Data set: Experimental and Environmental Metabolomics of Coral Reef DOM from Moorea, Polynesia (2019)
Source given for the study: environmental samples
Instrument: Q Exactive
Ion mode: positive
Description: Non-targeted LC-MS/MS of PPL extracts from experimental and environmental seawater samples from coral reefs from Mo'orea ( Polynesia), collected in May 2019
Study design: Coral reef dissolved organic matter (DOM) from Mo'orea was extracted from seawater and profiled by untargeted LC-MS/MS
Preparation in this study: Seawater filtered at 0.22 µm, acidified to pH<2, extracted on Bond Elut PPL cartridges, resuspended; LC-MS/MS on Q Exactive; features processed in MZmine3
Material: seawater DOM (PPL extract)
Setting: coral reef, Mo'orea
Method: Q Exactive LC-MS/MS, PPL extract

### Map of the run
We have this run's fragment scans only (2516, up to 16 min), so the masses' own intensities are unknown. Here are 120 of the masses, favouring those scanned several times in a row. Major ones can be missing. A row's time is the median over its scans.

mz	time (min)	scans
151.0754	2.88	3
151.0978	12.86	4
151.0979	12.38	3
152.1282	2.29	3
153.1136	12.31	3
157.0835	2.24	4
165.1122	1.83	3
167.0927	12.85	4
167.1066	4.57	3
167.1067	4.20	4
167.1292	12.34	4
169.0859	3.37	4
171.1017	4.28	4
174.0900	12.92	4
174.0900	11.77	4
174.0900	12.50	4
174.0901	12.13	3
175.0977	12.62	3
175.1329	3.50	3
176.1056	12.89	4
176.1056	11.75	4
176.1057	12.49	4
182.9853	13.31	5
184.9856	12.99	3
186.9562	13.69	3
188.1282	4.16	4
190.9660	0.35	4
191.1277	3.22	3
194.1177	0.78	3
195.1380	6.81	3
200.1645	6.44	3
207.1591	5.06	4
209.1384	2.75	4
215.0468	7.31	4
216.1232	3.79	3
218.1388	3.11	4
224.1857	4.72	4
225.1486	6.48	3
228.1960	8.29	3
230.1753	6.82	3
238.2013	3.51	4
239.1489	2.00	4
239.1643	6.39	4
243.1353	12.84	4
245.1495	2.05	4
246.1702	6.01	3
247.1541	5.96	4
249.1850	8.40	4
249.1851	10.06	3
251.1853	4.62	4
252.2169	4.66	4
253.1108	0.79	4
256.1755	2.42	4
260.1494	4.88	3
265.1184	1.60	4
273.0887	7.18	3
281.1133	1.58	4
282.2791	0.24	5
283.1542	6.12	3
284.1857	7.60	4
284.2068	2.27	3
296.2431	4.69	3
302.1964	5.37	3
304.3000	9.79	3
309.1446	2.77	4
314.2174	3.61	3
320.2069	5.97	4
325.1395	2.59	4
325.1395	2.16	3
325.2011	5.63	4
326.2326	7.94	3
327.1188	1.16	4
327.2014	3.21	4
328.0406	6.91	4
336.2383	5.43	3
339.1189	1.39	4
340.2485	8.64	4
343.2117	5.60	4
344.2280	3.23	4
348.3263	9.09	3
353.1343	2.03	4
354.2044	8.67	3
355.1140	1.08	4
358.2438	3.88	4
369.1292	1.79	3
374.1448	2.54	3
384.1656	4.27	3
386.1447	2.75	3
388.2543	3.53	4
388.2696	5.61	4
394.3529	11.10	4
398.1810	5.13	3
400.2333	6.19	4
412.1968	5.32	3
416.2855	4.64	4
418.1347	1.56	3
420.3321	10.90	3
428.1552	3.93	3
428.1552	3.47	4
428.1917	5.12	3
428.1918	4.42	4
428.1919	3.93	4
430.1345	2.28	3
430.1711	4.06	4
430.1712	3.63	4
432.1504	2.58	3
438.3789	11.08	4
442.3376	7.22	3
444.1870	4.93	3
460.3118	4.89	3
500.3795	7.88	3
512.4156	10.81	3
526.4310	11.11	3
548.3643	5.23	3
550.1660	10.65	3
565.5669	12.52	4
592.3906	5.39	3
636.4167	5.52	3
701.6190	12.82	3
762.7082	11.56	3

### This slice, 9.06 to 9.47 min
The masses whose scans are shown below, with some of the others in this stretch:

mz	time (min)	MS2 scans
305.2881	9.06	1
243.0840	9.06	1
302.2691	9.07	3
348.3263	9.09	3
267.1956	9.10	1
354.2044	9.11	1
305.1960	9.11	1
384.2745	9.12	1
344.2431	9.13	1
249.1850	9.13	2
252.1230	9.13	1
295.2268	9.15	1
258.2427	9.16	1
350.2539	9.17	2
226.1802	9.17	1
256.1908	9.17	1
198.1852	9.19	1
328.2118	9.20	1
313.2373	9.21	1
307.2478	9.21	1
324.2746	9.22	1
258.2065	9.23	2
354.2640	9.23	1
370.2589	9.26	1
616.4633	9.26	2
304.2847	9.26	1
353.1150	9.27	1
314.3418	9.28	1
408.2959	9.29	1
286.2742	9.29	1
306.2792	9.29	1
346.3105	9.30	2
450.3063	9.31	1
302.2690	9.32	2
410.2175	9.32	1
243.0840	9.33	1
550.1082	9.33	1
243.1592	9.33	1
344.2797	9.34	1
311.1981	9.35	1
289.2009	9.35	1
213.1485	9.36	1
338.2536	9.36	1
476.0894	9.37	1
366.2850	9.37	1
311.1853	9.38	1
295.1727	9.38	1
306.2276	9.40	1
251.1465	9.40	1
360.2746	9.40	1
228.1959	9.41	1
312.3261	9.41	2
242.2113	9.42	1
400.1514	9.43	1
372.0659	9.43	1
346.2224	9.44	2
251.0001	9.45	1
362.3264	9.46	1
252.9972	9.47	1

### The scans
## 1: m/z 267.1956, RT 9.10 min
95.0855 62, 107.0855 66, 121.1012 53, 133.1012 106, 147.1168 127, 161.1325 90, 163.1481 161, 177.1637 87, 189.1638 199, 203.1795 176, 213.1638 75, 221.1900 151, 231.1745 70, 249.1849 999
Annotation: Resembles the [M+H-H2O]+ spectrum of 12,15-dihydroxy-7-methyl-8-oxabicyclo[11.3.0]hexadeca-2,10-dien-9-one (CC1CCCC=CC2CC(O)CC2C(O)C=CC(=O)O1, m/z 263.1642); the precursor differs by +H4. Ion formula C16H27O3+. Most simply four more hydrogens, position undetermined. The scaffold is a hypothesis.
Fragment ions: 95.0855 = C7H11+; 107.0855 = C8H11+; 121.1012 = C9H13+; 133.1012 = C10H13+; 147.1168 = C11H15+; 161.1325 = C12H17+; 163.1481 = C12H19+; 177.1637 = C13H21+ (C3H6O3 lost); 189.1638 = C14H21+ (C2H6O3 lost); 203.1795 = C15H23+ (CH2O2 + H2O lost); 213.1638 = C16H21+ (3 H2O lost); 221.1900 = C15H25O+ (CH2O2 lost); 231.1745 = C16H23O+ (2 H2O lost); 249.1849 = C16H25O2+ (H2O lost)

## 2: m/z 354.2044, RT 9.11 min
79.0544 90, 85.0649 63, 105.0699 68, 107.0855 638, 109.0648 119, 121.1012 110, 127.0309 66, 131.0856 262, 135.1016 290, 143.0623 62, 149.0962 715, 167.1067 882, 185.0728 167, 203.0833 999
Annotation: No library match. No confident formula. Small ions: 167.1067 C10H15O2+, 149.0962 C10H13O+, 135.1016 C6H15O3+, 131.0856 C10H11+, 121.1012 C9H13+, 109.0648 C7H9O+, 107.0855 C8H11+, 105.0699 C8H9+, 85.0649 C5H9O+, 79.0544 C6H7+.

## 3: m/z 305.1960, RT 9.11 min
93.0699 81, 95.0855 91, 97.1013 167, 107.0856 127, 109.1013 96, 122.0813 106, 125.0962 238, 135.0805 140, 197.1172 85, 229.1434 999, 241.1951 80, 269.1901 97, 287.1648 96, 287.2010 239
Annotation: Tentatively bis(2-methoxyethyl) nonanedioate, COCCOC(=O)CCCCCCCC(=O)OCCOC or a related isomer (C15H28O6, [M+H]+).
Fragment ions: 93.0699 = C7H9+; 95.0855 = C7H11+; 97.1013 = C7H13+; 107.0856 = C8H11+; 109.1013 = C8H13+; 125.0962 = C8H13O+; 135.0805 = C9H11O+; 229.1434 = C12H21O4+ (C3H8O2 lost)
Possible structures for C15H28O6 [M+H]+ (probability): 27% bis(2-methoxyethyl) nonanedioate, COCCOC(=O)CCCCCCCC(=O)OCCOC; 4% COCCOCCOC(=O)CCCCCCCCC(=O)O (in silico); 69% something else

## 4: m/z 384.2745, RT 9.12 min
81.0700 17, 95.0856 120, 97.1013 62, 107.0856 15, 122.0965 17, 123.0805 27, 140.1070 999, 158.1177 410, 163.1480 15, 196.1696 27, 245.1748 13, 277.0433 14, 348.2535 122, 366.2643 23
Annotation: Likely formula C21H37NO5 ([M+H]+, ion C21H38NO5+).
Fragment ions: 95.0856 = C7H11+; 97.1013 = C7H13+; 140.1070 = C8H14NO+; 158.1177 = C8H16NO2+; 348.2535 = C21H34NO3+ (2 H2O lost)
Possible structures for C21H37NO5 [M+H]+ (probability): 12% O=C(O)CCCCCCCCCCCC(=O)NCC1CCC(C(=O)O)CC1 (in silico); 88% something else

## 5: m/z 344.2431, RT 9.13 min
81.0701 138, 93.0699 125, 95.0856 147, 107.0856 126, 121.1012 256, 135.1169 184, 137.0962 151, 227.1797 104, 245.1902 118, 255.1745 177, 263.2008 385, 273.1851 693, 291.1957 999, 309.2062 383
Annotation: Likely formula C18H30O5 ([M+NH4]+, ion C18H34NO5+).
Fragment ions: 81.0701 = C6H9+; 93.0699 = C7H9+; 95.0856 = C7H11+; 107.0856 = C8H11+; 121.1012 = C9H13+; 135.1169 = C10H15+; 137.0962 = C9H13O+; 227.1797 = C17H23+; 245.1902 = C17H25O+; 255.1745 = C18H23O+; 263.2008 = C17H27O2+; 273.1851 = C18H25O2+; 291.1957 = C18H27O3+ (2 H2O + NH3 lost); 309.2062 = C18H29O4+ (H2O + NH3 lost)

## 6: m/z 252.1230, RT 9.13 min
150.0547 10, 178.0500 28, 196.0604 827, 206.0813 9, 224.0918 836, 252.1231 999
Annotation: Composition C13H18NO4+; not identified further. Class: Pyridines and derivatives.
Fragment ions: 196.0604 = C9H10NO4+ (C4H8 lost); 224.0918 = C11H14NO4+ (C2H4 lost); 252.1231 = C13H18NO4+ (precursor)

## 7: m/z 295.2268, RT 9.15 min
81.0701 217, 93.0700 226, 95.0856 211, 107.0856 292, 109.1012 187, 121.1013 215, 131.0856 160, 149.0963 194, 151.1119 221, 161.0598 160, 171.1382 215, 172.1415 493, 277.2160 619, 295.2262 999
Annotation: Composition C18H31O3+; not identified further.
Fragment ions: 81.0701 = C6H9+; 93.0700 = C7H9+; 95.0856 = C7H11+; 107.0856 = C8H11+; 109.1012 = C8H13+; 121.1013 = C9H13+; 131.0856 = C10H11+; 149.0963 = C10H13O+; 151.1119 = C10H15O+; 171.1382 = C10H19O2+; 277.2160 = C18H29O2+ (H2O lost); 295.2262 = C18H31O3+ (precursor)

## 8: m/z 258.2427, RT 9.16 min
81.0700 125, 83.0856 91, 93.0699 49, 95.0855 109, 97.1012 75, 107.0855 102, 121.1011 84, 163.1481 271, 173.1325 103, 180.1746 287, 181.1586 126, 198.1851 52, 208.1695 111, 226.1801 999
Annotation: Composition C15H32NO2+; not identified further. Much of the strong signal is not assigned to this ion.

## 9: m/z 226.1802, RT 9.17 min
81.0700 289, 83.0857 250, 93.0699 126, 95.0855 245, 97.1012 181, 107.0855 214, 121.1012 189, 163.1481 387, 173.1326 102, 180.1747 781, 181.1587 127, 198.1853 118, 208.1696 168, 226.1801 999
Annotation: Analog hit: Brassylic acid | O=C(O)CCCCCCCCCCCC(=O)O | [M+H-H2O]+ | delta -0.9840 | +HN -O. That gives C13H24NO2+. Most simply O replaced by NH (such as acid to amide), position undetermined. The link is tentative.
Fragment ions: 81.0700 = C6H9+; 83.0857 = C6H11+; 93.0699 = C7H9+; 95.0855 = C7H11+; 97.1012 = C7H13+; 107.0855 = C8H11+; 121.1012 = C9H13+; 163.1481 = C12H19+ (CH5NO2 lost); 173.1326 = C13H17+ (2 H2O + NH3 lost); 180.1747 = C12H22N+ (CH2O2 lost); 181.1587 = C12H21O+ (CH3NO lost); 208.1696 = C13H22NO+ (H2O lost); 226.1801 = C13H24NO2+ (precursor)

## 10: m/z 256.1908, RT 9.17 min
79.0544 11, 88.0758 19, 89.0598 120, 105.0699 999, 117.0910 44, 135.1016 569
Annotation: Likely formula C14H22O3 ([M+NH4]+, ion C14H26NO3+). Class: Benzene and substituted derivatives.
Fragment ions: 105.0699 = C8H9+; 117.0910 = C6H13O2+; 135.1016 = C6H15O3+
Possible structures for C14H22O3 [M+NH4]+ (probability): 15% CCOCCOCCOC(C)c1ccccc1 (in silico); 85% something else

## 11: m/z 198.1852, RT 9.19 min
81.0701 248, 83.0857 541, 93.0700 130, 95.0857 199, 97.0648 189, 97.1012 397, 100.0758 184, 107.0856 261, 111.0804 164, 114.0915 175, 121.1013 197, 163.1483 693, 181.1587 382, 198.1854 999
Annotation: Level 3: related to the [M+H-H2O]+ ion of 3-hydroxylauric acid, CCCCCCCCCC(O)CC(=O)O, with +HN -O (-0.9840 Da). Ion formula C12H24NO+. Probably O replaced by NH (such as acid to amide); the site is not known.
Fragment ions: 81.0701 = C6H9+; 83.0857 = C6H11+; 93.0700 = C7H9+; 95.0857 = C7H11+; 97.0648 = C6H9O+; 97.1012 = C7H13+; 100.0758 = C5H10NO+ (C7H14 lost); 107.0856 = C8H11+; 111.0804 = C7H11O+ (C5H13N lost); 114.0915 = C6H12NO+ (C6H12 lost); 121.1013 = C9H13+; 163.1483 = C12H19+ (H2O + NH3 lost); 181.1587 = C12H21O+ (NH3 lost); 198.1854 = C12H24NO+ (precursor)

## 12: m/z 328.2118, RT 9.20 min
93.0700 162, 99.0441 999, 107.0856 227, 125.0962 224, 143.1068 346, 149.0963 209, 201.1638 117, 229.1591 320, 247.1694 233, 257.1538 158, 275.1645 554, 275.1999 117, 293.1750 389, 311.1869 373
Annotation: Likely formula C17H26O5 ([M+NH4]+, ion C17H30NO5+).
Fragment ions: 93.0700 = C7H9+; 99.0441 = C5H7O2+; 107.0856 = C8H11+; 125.0962 = C8H13O+; 143.1068 = C8H15O2+; 149.0963 = C10H13O+; 201.1638 = C15H21+; 229.1591 = C16H21O+; 247.1694 = C16H23O2+; 257.1538 = C17H21O2+; 275.1645 = C17H23O3+ (2 H2O + NH3 lost); 293.1750 = C17H25O4+ (H2O + NH3 lost)

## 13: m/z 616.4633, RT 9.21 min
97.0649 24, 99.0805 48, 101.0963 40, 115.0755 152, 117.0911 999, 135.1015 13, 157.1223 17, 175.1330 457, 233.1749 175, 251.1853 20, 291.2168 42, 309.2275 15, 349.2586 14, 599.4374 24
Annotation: PPG (10), CC(O)COC(C)COC(C)COC(C)COC(C)COC(C)COC(C)COC(C)COC(C)COC(C)CO or a close isomer (C30H62O11, [M+NH4]+).
Fragment ions: 99.0805 = C6H11O+; 101.0963 = C6H13O+; 115.0755 = C6H11O2+; 117.0911 = C6H13O2+; 175.1330 = C9H19O3+; 233.1749 = C12H25O4+; 291.2168 = C15H31O5+
Possible structures for C30H62O11 [M+NH4]+ (probability): 48% PPG (10), CC(O)COC(C)COC(C)COC(C)COC(C)COC(C)COC(C)COC(C)COC(C)COC(C)CO; 10% CC(O)COC(C)COC(C)COC(C)COC(C)COCC(C)OCC(C)OCC(C)OCC(C)OCC(C)O; 42% something else

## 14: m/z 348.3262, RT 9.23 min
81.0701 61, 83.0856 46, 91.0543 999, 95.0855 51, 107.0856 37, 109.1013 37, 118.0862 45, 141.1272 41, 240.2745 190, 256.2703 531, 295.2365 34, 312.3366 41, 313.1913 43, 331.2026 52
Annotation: Likely formula C23H42NO ([M]+, ion C23H42NO+). Class: Benzene and substituted derivatives. A better scan would help confirm this.
Fragment ions: 81.0701 = C6H9+; 83.0856 = C6H11+; 91.0543 = C7H7+; 95.0855 = C7H11+; 141.1272 = C9H17O+

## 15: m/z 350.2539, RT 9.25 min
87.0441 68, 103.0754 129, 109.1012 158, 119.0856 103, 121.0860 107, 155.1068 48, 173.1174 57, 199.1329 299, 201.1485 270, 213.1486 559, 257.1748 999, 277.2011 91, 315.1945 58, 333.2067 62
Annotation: Likely formula C17H32O6 ([M+NH4]+, ion C17H36NO6+).
Fragment ions: 87.0441 = C4H7O2+; 103.0754 = C5H11O2+; 109.1012 = C8H13+; 119.0856 = C9H11+; 121.0860 = C5H13O3+; 155.1068 = C9H15O2+; 173.1174 = C9H17O3+; 201.1485 = C11H21O3+; 257.1748 = C14H25O4+; 277.2011 = C14H29O5+ (C3H7NO lost)

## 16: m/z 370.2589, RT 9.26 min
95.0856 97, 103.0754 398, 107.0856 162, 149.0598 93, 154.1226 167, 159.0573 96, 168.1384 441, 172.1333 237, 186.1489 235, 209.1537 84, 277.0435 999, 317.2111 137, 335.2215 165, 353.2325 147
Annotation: Composition C20H36NO5+; not identified further.
Fragment ions: 95.0856 = C7H11+; 103.0754 = C5H11O2+; 107.0856 = C8H11+; 149.0598 = C9H9O2+; 154.1226 = C9H16NO+; 168.1384 = C10H18NO+; 172.1333 = C9H18NO2+; 186.1489 = C10H20NO2+; 209.1537 = C13H21O2+; 317.2111 = C20H29O3+ (2 H2O + NH3 lost); 335.2215 = C20H31O4+ (H2O + NH3 lost); 353.2325 = C20H33O5+ (NH3 lost)

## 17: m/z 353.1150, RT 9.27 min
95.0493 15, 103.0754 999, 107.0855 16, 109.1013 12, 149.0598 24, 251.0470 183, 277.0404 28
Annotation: Likely formula C17H21O6P ([M+H]+, ion C17H22O6P+). Class: Organic phosphoric acids and derivatives.
Fragment ions: 103.0754 = C5H11O2+; 251.0470 = C12H12O4P+
Possible structures for C17H21O6P [M+H]+ (probability): 18% COCCOCCOP(=O)(Oc1ccccc1)Oc1ccccc1 (in silico); 82% something else

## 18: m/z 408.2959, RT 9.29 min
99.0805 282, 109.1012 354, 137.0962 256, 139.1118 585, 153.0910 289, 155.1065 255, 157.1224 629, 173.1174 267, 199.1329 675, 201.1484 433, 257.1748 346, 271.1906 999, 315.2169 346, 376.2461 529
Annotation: Best ion formula, uncertain: C20H42NO7+. A better scan would help confirm this.
Fragment ions: 99.0805 = C6H11O+; 109.1012 = C8H13+; 137.0962 = C9H13O+; 139.1118 = C9H15O+; 153.0910 = C9H13O2+; 155.1065 = C9H15O2+; 157.1224 = C9H17O2+; 173.1174 = C9H17O3+; 199.1329 = C11H19O3+; 201.1484 = C11H21O3+; 315.2169 = C17H31O5+

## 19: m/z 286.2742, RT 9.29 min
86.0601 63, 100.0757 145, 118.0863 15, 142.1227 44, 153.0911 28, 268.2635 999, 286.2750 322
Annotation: Likely formula C17H35NO2 ([M+H]+, ion C17H36NO2+).
Fragment ions: 86.0601 = C4H8NO+; 100.0757 = C5H10NO+; 142.1227 = C8H16NO+; 268.2635 = C17H34NO+ (H2O lost); 286.2750 = C17H36NO2+ (precursor)

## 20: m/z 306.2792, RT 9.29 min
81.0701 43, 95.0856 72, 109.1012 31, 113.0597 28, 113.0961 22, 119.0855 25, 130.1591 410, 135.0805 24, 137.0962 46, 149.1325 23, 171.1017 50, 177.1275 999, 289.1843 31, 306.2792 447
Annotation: Likely formula C20H35NO ([M+H]+, ion C20H36NO+).
Fragment ions: 81.0701 = C6H9+; 95.0856 = C7H11+; 130.1591 = C8H20N+; 137.0962 = C9H13O+; 177.1275 = C12H17O+; 306.2792 = C20H36NO+ (precursor)
Possible structures for C20H35NO [M+H]+ (probability): 38% 2-tert-butyl-6-[(dibutylamino)methyl]-4-methylphenol, CCCCN(CCCC)Cc1cc(C)cc(C(C)(C)C)c1O; 62% something else

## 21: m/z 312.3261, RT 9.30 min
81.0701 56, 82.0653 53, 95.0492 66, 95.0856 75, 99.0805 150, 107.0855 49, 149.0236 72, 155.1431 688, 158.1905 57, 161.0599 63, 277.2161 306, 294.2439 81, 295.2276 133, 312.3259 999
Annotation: Best ion formula, uncertain: C20H42NO+.
Fragment ions: 81.0701 = C6H9+; 82.0653 = C5H8N+; 95.0856 = C7H11+; 99.0805 = C6H11O+; 107.0855 = C8H11+; 155.1431 = C10H19O+; 158.1905 = C10H24N+; 312.3259 = C20H42NO+ (precursor)

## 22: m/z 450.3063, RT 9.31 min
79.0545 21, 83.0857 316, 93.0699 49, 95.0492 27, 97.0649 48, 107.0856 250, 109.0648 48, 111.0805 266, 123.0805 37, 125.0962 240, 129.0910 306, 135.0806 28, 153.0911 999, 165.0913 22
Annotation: Best ion formula, uncertain: C22H44NO8+.
Fragment ions: 83.0857 = C6H11+; 93.0699 = C7H9+; 97.0649 = C6H9O+; 107.0856 = C8H11+; 109.0648 = C7H9O+; 111.0805 = C7H11O+; 125.0962 = C8H13O+; 129.0910 = C7H13O2+; 153.0911 = C9H13O2+

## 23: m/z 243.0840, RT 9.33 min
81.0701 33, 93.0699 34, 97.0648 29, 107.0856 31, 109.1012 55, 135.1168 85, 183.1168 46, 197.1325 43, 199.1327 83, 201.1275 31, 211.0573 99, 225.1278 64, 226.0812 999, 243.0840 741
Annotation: Likely formula C15H14OS ([M+H]+, ion C15H15OS+).
Fragment ions: 183.1168 = C14H15+ (COS lost); 211.0573 = C14H11S+ (CH4O lost); 226.0812 = C15H14S+•; 243.0840 = C15H15OS+ (precursor)
Possible structures for C15H14OS [M+H]+ (probability): 10% 9,9-dimethylthioxanthene 10-oxide, CC1(C)c2ccccc2S(=O)c2ccccc21; 7% 2,7-dimethyl-9H-thioxanthene 10-oxide, Cc1ccc2c(c1)Cc1cc(C)ccc1S2=O; 4% 2-ethyl-8-methyldibenzothiophene 5-oxide, CCc1ccc2c(c1)-c1cc(C)ccc1S2=O; 4% 1,2-dimethyl-9H-thioxanthene 10-oxide, Cc1ccc2c(c1C)Cc1ccccc1S2=O; 75% something else

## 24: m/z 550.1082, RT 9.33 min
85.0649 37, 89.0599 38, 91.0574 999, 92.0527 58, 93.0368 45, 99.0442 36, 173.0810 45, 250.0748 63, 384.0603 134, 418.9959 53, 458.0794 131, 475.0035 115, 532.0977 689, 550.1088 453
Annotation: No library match. Candidate ion formulas, none certain: C17H28NO17S+, score 0.59. If C17H28NO17S+: assigned product ions: 532.0977 C17H26NO16S+, 458.0794 C14H20NO16+, 384.0603 C12H18NO11S+, 250.0748 C9H16NO5S+, 173.0810 C8H13O4+, 93.0368 C3H9OS+, 92.0527 C3H10NS+, 91.0574 C4H11S+. Neutral losses: H2O to 532.0977.

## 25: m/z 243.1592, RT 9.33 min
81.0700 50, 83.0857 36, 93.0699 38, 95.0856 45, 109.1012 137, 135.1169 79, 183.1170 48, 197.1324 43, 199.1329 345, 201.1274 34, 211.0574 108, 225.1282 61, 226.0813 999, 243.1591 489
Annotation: Best ion formula, uncertain: C13H23O4+.

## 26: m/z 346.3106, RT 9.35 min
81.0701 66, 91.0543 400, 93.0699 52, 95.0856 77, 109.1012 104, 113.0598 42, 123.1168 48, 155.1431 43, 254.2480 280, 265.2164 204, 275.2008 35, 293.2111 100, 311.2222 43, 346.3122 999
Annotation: Tentatively CC(=O)CCCCCCCCCCCC[N+](C)(C)Cc1ccccc1 or a related isomer (C23H40NO, [M]+).
Fragment ions: 81.0701 = C6H9+; 91.0543 = C7H7+; 93.0699 = C7H9+; 95.0856 = C7H11+; 109.1012 = C8H13+; 123.1168 = C9H15+; 155.1431 = C10H19O+; 254.2480 = C16H32NO+ (C7H8 lost); 346.3122 = C23H40NO+ (precursor)
Possible structures for C23H40NO [M]+ (probability): 37% CC(=O)CCCCCCCCCCCC[N+](C)(C)Cc1ccccc1; 63% something else

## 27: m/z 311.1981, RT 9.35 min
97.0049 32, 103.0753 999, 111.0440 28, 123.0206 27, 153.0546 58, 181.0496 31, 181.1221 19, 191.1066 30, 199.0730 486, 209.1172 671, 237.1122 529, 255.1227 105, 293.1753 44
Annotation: Best ion formula, uncertain: C14H32O5P+. This spectrum alone may not be enough to confirm it.
Fragment ions: 103.0753 = C5H11O2+; 199.0730 = C6H16O5P+
Possible structures for C14H31O5P [M+H]+ (probability): 11% CCCCOCCOP(=O)(OCCCC)OCCCC (in silico); 89% something else

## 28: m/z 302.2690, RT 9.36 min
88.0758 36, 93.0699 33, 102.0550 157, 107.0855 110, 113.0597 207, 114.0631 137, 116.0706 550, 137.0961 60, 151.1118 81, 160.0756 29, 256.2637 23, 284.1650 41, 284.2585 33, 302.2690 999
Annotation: [M+H]+ of C17H35NO3; probably CCCCCCCCCCCCCNC(C(=O)O)C(C)O or a near isomer.
Fragment ions: 88.0758 = C4H10NO+; 93.0699 = C7H9+; 102.0550 = C4H8NO2+; 107.0855 = C8H11+; 113.0597 = C6H9O2+; 116.0706 = C5H10NO2+; 137.0961 = C9H13O+; 151.1118 = C10H15O+; 256.2637 = C16H34NO+ (CH2O2 lost); 284.2585 = C17H34NO2+ (H2O lost); 302.2690 = C17H36NO3+ (precursor)

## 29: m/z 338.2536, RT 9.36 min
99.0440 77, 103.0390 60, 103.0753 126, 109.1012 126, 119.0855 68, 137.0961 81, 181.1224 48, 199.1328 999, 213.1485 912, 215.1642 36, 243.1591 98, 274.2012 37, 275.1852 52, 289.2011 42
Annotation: Likely formula C16H32O6 ([M+NH4]+, ion C16H36NO6+). Much of the strong signal is not assigned to this ion.

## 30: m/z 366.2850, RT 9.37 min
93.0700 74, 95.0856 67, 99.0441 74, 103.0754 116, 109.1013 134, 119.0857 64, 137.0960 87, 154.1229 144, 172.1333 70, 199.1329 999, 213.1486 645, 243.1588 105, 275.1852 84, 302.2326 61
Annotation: Best ion formula, uncertain: C18H40NO6+. Another ion of the same compound would help confirm this.
Fragment ions: 93.0700 = C7H9+; 95.0856 = C7H11+; 99.0441 = C5H7O2+; 103.0754 = C5H11O2+; 109.1013 = C8H13+; 119.0857 = C9H11+; 137.0960 = C9H13O+; 154.1229 = C9H16NO+; 172.1333 = C9H18NO2+; 199.1329 = C11H19O3+; 302.2326 = C16H32NO4+

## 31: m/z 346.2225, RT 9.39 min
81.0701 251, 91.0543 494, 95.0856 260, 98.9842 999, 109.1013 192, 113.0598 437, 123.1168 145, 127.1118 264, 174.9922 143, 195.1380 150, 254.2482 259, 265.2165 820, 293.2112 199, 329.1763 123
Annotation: Composition C17H32NO6+; not identified further. A better scan would help confirm this.
Fragment ions: 81.0701 = C6H9+; 91.0543 = C7H7+; 95.0856 = C7H11+; 109.1013 = C8H13+; 113.0598 = C6H9O2+; 123.1168 = C9H15+; 127.1118 = C8H15O+; 195.1380 = C12H19O2+

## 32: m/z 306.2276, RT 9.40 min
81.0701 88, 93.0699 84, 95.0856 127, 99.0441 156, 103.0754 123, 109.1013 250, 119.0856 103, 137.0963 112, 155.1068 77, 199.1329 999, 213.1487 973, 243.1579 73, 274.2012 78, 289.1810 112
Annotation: Composition C15H32NO5+; not identified further. Another ion of the same compound would help confirm this.
Fragment ions: 81.0701 = C6H9+; 93.0699 = C7H9+; 95.0856 = C7H11+; 99.0441 = C5H7O2+; 103.0754 = C5H11O2+; 109.1013 = C8H13+; 119.0856 = C9H11+; 137.0963 = C9H13O+; 155.1068 = C9H15O2+; 213.1487 = C12H21O3+; 274.2012 = C14H28NO4+ (CH4O lost)

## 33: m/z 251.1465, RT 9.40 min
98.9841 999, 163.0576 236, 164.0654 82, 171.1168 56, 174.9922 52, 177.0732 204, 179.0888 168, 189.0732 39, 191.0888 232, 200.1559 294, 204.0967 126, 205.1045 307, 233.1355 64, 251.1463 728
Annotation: Best ion formula, uncertain: C15H23OS+. A better scan would help confirm this.
Fragment ions: 163.0576 = C10H11S+ (C5H12O lost); 171.1168 = C13H15+; 177.0732 = C11H13S+ (C4H10O lost); 179.0888 = C11H15S+ (C4H8O lost); 191.0888 = C12H15S+ (C3H8O lost); 200.1559 = C15H20+•; 204.0967 = C13H16S+•; 205.1045 = C13H17S+ (C2H6O lost); 233.1355 = C15H21S+ (H2O lost); 251.1463 = C15H23OS+ (precursor)

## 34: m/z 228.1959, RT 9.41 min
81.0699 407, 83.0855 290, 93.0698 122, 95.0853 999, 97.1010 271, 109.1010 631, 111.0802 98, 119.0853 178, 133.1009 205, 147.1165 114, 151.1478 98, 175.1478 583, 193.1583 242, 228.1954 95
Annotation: Composition C13H26NO2+; not identified further. Class: Fatty Acyls.
Fragment ions: 81.0699 = C6H9+; 83.0855 = C6H11+; 93.0698 = C7H9+; 95.0853 = C7H11+; 97.1010 = C7H13+; 109.1010 = C8H13+; 111.0802 = C7H11O+; 119.0853 = C9H11+; 133.1009 = C10H13+; 147.1165 = C11H15+; 151.1478 = C11H19+ (C2H7NO2 lost); 175.1478 = C13H19+ (2 H2O + NH3 lost); 193.1583 = C13H21O+ (H2O + NH3 lost); 228.1954 = C13H26NO2+ (precursor)

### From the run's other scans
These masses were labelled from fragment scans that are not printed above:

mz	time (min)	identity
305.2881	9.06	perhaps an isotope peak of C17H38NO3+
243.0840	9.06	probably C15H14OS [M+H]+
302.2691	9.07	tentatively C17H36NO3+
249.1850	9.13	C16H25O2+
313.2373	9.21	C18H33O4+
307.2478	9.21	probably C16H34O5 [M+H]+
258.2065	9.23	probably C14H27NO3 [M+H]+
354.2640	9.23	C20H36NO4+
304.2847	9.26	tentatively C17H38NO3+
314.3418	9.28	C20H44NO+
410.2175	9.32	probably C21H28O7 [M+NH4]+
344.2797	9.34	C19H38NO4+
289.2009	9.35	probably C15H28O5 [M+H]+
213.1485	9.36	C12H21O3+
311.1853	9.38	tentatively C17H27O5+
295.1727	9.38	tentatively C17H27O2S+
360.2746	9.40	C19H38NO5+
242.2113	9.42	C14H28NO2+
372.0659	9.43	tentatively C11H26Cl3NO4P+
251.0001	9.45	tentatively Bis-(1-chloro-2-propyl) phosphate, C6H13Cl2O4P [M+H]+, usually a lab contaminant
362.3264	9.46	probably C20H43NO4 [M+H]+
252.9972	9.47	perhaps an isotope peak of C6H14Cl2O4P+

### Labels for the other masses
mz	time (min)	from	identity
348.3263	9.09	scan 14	probably C23H42NO [M]+
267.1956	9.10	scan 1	C16H27O3+
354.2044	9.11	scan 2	no label
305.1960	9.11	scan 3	tentatively bis(2-methoxyethyl) nonanedioate or an isomer, C15H28O6 [M+H]+
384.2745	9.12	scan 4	probably C21H37NO5 [M+H]+
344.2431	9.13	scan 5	probably C18H30O5 [M+NH4]+
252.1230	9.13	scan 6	C13H18NO4+
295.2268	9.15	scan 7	C18H31O3+
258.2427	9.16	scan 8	probably C15H32NO2+ (the spectrum may be mixed)
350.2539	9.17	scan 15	probably C17H32O6 [M+NH4]+
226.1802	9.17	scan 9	C13H24NO2+
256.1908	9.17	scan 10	probably C14H22O3 [M+NH4]+
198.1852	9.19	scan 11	C12H24NO+
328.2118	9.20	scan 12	probably C17H26O5 [M+NH4]+
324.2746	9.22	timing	probably [M+NH4]+ of the molecule that gives 307.2478 (C16H34O5)
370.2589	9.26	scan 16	C20H36NO5+
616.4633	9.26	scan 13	PPG (10) or an isomer, C30H62O11 [M+NH4]+, usually a lab contaminant
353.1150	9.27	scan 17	probably C17H21O6P [M+H]+
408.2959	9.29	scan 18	tentatively C20H42NO7+
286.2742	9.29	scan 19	probably C17H35NO2 [M+H]+
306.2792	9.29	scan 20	probably C20H35NO [M+H]+
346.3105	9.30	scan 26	tentatively CC(=O)CCCCCCCCCCCC[N+](C)(C)Cc1ccccc1 or an isomer, C23H40NO [M]+, usually a lab contaminant
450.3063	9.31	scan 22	tentatively C22H44NO8+
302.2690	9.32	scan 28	likely CCCCCCCCCCCCCNC(C(=O)O)C(C)O or an isomer, C17H35NO3 [M+H]+
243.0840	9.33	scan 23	probably C15H14OS [M+H]+
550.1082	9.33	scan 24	no label
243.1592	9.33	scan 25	tentatively C13H23O4+
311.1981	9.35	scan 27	tentatively C14H32O5P+
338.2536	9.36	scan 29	probably C16H32O6 [M+NH4]+ (the spectrum may be mixed)
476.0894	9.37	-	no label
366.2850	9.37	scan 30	tentatively C18H40NO6+
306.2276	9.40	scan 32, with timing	probably [M+NH4]+ of the molecule that gives 289.2009 (C15H28O5)
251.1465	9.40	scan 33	tentatively C15H23OS+
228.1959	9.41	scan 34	C13H26NO2+
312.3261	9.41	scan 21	tentatively C20H42NO+
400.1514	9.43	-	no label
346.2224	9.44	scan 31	probably C17H32NO6+

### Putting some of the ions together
- At 9.21 min, 2 masses probably come from one molecule, C16H34O5: 307.2478 [M+H]+ and 324.2746 [M+NH4]+.
- At 9.35 min, 2 masses probably come from one molecule, C15H28O5: 289.2009 [M+H]+ and 306.2276 [M+NH4]+.